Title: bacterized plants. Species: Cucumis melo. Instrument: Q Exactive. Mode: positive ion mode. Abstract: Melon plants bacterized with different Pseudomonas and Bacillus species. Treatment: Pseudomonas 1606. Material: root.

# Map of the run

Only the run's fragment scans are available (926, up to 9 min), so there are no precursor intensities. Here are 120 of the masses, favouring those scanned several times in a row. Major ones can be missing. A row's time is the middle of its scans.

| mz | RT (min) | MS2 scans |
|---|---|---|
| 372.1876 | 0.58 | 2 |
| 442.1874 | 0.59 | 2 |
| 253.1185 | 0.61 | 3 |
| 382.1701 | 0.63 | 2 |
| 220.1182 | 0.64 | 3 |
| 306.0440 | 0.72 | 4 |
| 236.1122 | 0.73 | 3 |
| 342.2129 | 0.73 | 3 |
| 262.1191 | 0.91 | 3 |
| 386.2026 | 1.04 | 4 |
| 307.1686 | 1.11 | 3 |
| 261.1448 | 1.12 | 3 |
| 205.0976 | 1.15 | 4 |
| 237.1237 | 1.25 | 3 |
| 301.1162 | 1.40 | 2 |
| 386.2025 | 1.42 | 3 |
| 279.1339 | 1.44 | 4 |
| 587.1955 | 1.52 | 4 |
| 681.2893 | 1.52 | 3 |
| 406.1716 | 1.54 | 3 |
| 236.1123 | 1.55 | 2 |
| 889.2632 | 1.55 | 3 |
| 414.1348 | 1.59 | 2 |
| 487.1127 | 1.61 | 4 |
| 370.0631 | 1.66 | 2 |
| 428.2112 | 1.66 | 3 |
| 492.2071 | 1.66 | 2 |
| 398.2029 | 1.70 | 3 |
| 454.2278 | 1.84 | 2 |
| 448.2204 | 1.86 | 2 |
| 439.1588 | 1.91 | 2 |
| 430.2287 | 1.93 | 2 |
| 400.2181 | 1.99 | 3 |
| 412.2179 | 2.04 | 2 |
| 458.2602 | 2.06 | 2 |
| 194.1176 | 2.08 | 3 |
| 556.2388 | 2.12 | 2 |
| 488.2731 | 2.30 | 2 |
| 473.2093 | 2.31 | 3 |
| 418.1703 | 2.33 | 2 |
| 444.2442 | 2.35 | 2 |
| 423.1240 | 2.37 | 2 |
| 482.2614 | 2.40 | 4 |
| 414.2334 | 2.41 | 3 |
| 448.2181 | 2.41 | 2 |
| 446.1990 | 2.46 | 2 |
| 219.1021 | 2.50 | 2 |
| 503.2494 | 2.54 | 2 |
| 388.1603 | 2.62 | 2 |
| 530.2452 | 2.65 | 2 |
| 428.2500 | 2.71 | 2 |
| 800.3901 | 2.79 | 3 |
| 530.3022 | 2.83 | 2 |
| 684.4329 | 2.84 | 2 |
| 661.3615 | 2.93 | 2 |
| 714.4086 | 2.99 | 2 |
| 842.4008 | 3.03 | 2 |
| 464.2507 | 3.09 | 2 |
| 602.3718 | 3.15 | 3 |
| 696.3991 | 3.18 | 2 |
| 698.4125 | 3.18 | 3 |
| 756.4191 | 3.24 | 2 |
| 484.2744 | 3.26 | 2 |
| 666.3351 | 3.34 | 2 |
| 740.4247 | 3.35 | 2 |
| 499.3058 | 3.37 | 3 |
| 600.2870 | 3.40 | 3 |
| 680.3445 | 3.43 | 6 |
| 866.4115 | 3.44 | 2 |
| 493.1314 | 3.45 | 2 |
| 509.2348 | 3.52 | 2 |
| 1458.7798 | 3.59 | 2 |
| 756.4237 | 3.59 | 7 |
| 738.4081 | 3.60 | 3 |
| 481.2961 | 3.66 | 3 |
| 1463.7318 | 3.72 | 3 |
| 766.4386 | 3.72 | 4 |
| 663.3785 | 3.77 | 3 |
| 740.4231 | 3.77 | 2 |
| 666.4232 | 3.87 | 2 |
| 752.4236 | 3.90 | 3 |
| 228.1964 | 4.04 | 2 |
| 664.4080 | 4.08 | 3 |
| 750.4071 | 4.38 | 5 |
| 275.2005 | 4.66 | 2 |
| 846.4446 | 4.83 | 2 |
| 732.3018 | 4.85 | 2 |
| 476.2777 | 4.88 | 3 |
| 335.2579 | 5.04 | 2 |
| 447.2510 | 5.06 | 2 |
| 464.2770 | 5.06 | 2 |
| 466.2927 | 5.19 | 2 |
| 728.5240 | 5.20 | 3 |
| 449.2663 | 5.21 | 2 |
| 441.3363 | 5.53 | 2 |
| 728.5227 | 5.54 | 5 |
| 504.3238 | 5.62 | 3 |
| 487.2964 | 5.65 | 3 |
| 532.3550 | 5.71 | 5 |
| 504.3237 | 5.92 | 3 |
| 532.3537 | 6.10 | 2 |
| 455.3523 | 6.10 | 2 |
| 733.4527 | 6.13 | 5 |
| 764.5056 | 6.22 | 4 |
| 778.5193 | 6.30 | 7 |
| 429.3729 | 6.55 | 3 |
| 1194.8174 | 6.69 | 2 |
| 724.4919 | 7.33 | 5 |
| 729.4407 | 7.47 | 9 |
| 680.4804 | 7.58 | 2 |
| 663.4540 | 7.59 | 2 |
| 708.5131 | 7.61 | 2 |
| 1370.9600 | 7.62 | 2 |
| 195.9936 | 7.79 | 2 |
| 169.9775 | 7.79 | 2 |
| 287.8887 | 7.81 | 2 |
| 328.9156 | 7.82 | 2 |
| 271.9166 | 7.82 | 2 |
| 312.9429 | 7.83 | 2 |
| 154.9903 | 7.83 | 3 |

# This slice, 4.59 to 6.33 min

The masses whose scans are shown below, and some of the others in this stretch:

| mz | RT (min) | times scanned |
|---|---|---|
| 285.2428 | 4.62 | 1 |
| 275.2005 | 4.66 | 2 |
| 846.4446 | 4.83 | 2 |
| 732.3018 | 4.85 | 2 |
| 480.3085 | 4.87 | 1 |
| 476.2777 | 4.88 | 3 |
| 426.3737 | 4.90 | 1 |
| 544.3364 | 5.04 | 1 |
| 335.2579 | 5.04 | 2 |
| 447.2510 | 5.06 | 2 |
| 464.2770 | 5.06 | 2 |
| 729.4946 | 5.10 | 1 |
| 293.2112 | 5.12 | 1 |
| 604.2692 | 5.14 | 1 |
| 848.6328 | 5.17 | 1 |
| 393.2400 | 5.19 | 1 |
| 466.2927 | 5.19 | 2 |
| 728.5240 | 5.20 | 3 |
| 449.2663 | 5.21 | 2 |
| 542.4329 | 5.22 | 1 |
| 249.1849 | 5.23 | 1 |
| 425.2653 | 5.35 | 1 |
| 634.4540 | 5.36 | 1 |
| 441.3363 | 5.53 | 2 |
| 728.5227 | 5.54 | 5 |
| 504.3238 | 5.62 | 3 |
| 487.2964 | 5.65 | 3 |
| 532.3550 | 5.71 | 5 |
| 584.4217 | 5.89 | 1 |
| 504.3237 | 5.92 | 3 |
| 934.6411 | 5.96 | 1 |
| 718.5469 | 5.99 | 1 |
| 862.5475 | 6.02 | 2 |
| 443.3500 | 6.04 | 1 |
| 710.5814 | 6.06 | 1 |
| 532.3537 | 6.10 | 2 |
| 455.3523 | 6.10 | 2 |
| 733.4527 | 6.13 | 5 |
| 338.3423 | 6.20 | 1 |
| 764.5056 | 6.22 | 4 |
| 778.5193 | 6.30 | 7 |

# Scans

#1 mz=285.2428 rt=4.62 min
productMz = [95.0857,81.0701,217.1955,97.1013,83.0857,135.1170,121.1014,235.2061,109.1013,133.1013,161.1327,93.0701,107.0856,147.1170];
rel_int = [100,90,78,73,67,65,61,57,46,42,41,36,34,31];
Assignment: Assigned ions: 95.0857 C7H11+, 81.0701 C6H9+. Composition C17H33O3+; not identified further. (p = 1.00)

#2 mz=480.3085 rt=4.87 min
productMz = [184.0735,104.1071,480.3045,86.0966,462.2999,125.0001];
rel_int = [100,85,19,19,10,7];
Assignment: Fragments: 184.0735 C5H15NO4P+, 104.1071 C5H14NO+, 86.0966 C5H12N+. Fragments are those of a lysophosphatidylcholine. Mass fits LPC 15:1, C23H46NO7P, as [M+H]+. The chain is known only by its carbons and double bonds.

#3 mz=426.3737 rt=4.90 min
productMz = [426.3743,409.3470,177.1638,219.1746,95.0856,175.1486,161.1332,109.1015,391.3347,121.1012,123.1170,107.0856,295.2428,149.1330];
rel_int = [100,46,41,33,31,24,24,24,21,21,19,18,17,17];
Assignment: Assigned ions: 409.3470 C29H45O+, 219.1746 C15H23O+, 177.1638 C13H21+, 175.1486 C13H19+, 161.1332 C12H17+, 95.0856 C7H11+. Best ion formula, uncertain: C29H48NO+. (p = 0.82).
Chance of each structure for C29H47NO [M+H]+:
  C=C(C)C1CCC2(N)CCC3(C)C(CCC4C5(C)CCC(=O)C(C)(C)C5CCC43C)C12 (0.07)
  C=C(C)C1CCC2(C=O)CCC3(C)C(CCC4C5(C)CCNC(C)(C)C5CCC43C)C12 (0.04)
  something else (0.89)

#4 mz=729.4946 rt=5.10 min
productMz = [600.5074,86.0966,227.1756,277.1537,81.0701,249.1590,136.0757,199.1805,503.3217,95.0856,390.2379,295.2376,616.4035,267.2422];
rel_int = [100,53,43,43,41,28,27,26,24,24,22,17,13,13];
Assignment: Likely formula C39H64N6O7 ([M+H]+, ion C39H65N6O7+). (p = 0.93) Likely class: Carboxylic acids and derivatives.

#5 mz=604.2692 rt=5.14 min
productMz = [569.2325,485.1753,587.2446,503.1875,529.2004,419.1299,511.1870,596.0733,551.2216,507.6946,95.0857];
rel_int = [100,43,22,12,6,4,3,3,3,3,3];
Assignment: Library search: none. Candidate ion formulas, none certain: C30H42N3O8S+, score 0.31; C38H38NO6+, score 0.09. Losses from the precursor: NH3 to 587.2446, H2O + NH3 to 569.2325.

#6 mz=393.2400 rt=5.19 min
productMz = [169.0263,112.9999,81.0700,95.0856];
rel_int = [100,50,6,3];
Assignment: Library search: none. Candidate ion formulas, none certain: C19H38O6P+, score 0.51; C24H34NaO3+, score 0.09. If right, neutral C19H37O6P, [M+H]+. By mass alone: 81.0700 C6H9+.

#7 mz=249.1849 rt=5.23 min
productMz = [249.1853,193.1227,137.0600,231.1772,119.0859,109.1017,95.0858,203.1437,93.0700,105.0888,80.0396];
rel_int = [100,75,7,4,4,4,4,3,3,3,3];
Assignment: Fragment formulas: 193.1227 C12H17O2+, 137.0600 C8H9O2+, 119.0859 C9H11+, 109.1017 C8H13+. Composition C16H25O2+; not identified further. (p = 1.00)

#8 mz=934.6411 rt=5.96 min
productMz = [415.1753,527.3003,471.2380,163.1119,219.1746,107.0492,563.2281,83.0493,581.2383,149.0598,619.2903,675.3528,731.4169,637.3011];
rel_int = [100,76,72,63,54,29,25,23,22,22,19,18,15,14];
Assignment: Likely CC(C)(C)c1cc(CCC(=O)OCC(CO)(COC(=O)CCc2cc(C(C)(C)C)c(O)c(C(C)(C)C)c2)COC(=O)CCc2cc(C(C)(C)C)c(O)c(C(C)(C)C)c2)cc(C(C)(C)C)c1O (C56H84O10, [M+NH4]+). (p = 0.75).
Chance of each structure for C56H84O10 [M+NH4]+:
  CC(C)(C)c1cc(CCC(=O)OCC(CO)(COC(=O)CCc2cc(C(C)(C)C)c(O)c(C(C)(C)C)c2)COC(=O)CCc2cc(C(C)(C)C)c(O)c(C(C)(C)C)c2)cc(C(C)(C)C)c1O (0.75)
  something else (0.25)

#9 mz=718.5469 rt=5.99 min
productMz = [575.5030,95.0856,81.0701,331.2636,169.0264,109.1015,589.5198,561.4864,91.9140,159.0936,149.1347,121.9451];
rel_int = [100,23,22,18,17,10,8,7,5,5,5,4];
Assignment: Best ion formula, uncertain: C38H73N5NaO6+. Another ion of the same compound would help confirm this. (p = 0.89)

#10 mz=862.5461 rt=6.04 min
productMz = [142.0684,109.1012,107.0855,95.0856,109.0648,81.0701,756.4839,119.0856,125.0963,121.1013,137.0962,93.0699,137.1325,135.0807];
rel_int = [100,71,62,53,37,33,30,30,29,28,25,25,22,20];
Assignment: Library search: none. No formula scored well. By mass alone: 119.0856 C9H11+, 109.1012 C8H13+, 107.0855 C8H11+, 95.0856 C7H11+, 81.0701 C6H9+.

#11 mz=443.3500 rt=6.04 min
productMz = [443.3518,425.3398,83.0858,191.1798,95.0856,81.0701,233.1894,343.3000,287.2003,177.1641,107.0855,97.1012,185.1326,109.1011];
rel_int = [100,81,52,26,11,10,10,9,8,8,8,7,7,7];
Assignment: Best ion formula, uncertain: C29H47O3+. This spectrum alone may not be enough to confirm it. (p = 0.53).
Chance of each structure for C29H46O3 [M+H]+:
  Nandrolone undecanoate, CCCCCCCCCCC(=O)OC1CCC2C3CCC4=CC(=O)CCC4C3CCC12C (0.20)
  something else (0.80)

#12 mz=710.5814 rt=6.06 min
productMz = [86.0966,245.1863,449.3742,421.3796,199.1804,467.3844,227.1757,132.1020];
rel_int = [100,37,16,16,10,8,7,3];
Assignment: Fragments: 245.1863 C12H25N2O3+, 86.0966 C5H12N+. Best ion formula, uncertain: C39H76N5O6+. (p = 0.62).
Chance of each structure for C39H72N4O6 [M+NH4]+:
  CCCCCCCCCCCCC1CC(=O)NC(CC(C)C)C(=O)NC(CC(C)C)C(=O)NC(CC(C)C)C(=O)NC(CC(C)C)C(=O)O1 (in silico) (0.10)
  something else (0.90)

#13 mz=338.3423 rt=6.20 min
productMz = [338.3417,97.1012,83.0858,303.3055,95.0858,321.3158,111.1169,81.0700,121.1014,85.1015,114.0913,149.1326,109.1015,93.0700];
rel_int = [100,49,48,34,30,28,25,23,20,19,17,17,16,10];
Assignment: Fragments: 303.3055 C22H39+, 97.1012 C7H13+, 95.0858 C7H11+, 83.0858 C6H11+. Likely formula C22H43NO ([M+H]+, ion C22H44NO+). (p = 0.96)

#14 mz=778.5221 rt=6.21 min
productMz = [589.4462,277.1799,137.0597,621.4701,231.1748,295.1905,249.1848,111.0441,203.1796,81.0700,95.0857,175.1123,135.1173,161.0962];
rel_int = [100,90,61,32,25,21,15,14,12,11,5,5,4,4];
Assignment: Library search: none. No formula scored well. By mass alone: 95.0857 C7H11+, 81.0700 C6H9+.

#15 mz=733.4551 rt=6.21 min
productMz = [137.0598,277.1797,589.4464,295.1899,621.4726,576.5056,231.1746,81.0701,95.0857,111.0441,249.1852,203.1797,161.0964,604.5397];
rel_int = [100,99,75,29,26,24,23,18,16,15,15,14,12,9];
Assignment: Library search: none. No formula scored well. By mass alone: 95.0857 C7H11+, 81.0701 C6H9+.

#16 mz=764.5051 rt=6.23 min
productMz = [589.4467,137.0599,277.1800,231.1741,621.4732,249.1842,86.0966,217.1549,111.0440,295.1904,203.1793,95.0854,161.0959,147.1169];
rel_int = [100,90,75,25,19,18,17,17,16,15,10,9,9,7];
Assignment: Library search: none. No formula scored well. By mass alone: 147.1169 C11H15+, 95.0854 C7H11+, 86.0966 C5H12N+. Possible markers: 86.0966 (leucine or isoleucine immonium).

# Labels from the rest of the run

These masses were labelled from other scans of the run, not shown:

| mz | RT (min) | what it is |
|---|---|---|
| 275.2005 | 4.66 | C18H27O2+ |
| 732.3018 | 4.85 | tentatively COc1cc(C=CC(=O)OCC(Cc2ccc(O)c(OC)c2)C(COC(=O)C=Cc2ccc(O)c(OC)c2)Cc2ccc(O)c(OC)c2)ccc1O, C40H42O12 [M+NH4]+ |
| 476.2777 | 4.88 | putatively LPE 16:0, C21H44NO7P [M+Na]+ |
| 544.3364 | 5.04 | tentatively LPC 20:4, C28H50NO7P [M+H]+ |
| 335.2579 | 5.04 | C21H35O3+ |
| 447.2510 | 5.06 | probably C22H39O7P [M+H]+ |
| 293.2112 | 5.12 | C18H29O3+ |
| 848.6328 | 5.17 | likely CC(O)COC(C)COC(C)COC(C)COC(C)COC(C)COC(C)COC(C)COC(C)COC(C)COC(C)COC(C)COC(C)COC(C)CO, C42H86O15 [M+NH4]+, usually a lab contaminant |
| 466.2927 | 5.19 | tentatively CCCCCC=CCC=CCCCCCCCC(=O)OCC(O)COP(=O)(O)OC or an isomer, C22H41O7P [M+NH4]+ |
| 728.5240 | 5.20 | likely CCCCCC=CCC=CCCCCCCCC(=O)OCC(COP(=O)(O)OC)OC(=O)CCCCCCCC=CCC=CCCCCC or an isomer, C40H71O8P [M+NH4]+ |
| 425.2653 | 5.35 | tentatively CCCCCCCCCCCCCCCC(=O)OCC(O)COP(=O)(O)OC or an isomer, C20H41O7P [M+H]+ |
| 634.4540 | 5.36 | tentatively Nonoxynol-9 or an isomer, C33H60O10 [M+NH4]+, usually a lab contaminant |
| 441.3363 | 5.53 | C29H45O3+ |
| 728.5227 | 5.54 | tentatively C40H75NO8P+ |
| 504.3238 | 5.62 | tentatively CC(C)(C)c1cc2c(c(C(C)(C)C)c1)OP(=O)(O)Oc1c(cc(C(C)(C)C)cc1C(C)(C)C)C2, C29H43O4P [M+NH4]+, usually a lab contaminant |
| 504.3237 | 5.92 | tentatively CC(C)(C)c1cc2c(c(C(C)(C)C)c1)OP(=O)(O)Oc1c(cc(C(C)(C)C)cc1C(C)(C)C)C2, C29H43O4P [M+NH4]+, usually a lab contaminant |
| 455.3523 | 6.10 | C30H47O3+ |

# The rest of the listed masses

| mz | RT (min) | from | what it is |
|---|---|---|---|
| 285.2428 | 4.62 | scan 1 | C17H33O3+ |
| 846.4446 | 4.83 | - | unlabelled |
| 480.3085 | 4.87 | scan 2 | LPC 15:1, C23H46NO7P [M+H]+ |
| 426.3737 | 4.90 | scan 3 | tentatively C29H48NO+ |
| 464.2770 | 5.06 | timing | probably [M+NH4]+ of the molecule that gives 447.2510 (C22H39O7P) |
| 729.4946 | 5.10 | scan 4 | probably C39H64N6O7 [M+H]+ |
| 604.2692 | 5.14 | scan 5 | unlabelled |
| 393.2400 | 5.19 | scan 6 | unlabelled |
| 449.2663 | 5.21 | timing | probably [M+H]+ of the molecule that gives 466.2927 (tentatively CCCCCC=CCC=CCCCCCCCC(=O)OCC(O)COP(=O)(O)OC or an isomer) |
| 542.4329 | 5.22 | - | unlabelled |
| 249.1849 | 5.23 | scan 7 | C16H25O2+ |
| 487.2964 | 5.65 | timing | probably [M+H]+ of the molecule that gives 504.3238 (C29H43O4P), usually a lab contaminant |
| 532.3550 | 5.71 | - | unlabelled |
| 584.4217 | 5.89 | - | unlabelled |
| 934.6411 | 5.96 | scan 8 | likely CC(C)(C)c1cc(CCC(=O)OCC(CO)(COC(=O)CCc2cc(C(C)(C)C)c(O)c(C(C)(C)C)c2)COC(=O)CCc2cc(C(C)(C)C)c(O)c(C(C)(C)C)c2)cc(C(C)(C)C)c1O, C56H84O10 [M+NH4]+, usually a lab contaminant |
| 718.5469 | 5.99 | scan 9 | tentatively C38H73N5NaO6+ |
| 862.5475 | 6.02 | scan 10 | unlabelled |
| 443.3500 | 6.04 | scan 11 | tentatively C29H47O3+ |
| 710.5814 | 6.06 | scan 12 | tentatively C39H76N5O6+ |
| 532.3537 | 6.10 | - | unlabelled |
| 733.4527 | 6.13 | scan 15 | unlabelled |
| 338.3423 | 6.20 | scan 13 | probably C22H43NO [M+H]+ |
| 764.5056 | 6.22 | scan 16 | unlabelled |
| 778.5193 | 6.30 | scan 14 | unlabelled |

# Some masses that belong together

- At 5.06 min, 2 masses probably come from one molecule, C22H39O7P: 447.2510 [M+H]+ and 464.2770 [M+NH4]+.
- At 5.19 min, 2 masses probably come from one molecule, tentatively CCCCCC=CCC=CCCCCCCCC(=O)OCC(O)COP(=O)(O)OC or an isomer (C22H41O7P): 466.2927 [M+NH4]+ and 449.2663 [M+H]+.
- At 5.62 min, 2 masses probably come from one molecule, tentatively CC(C)(C)c1cc2c(c(C(C)(C)C)c1)OP(=O)(O)Oc1c(cc(C(C)(C)C)cc1C(C)(C)C)C2 (C29H43O4P), usually a lab contaminant: 504.3238 [M+NH4]+ and 487.2964 [M+H]+.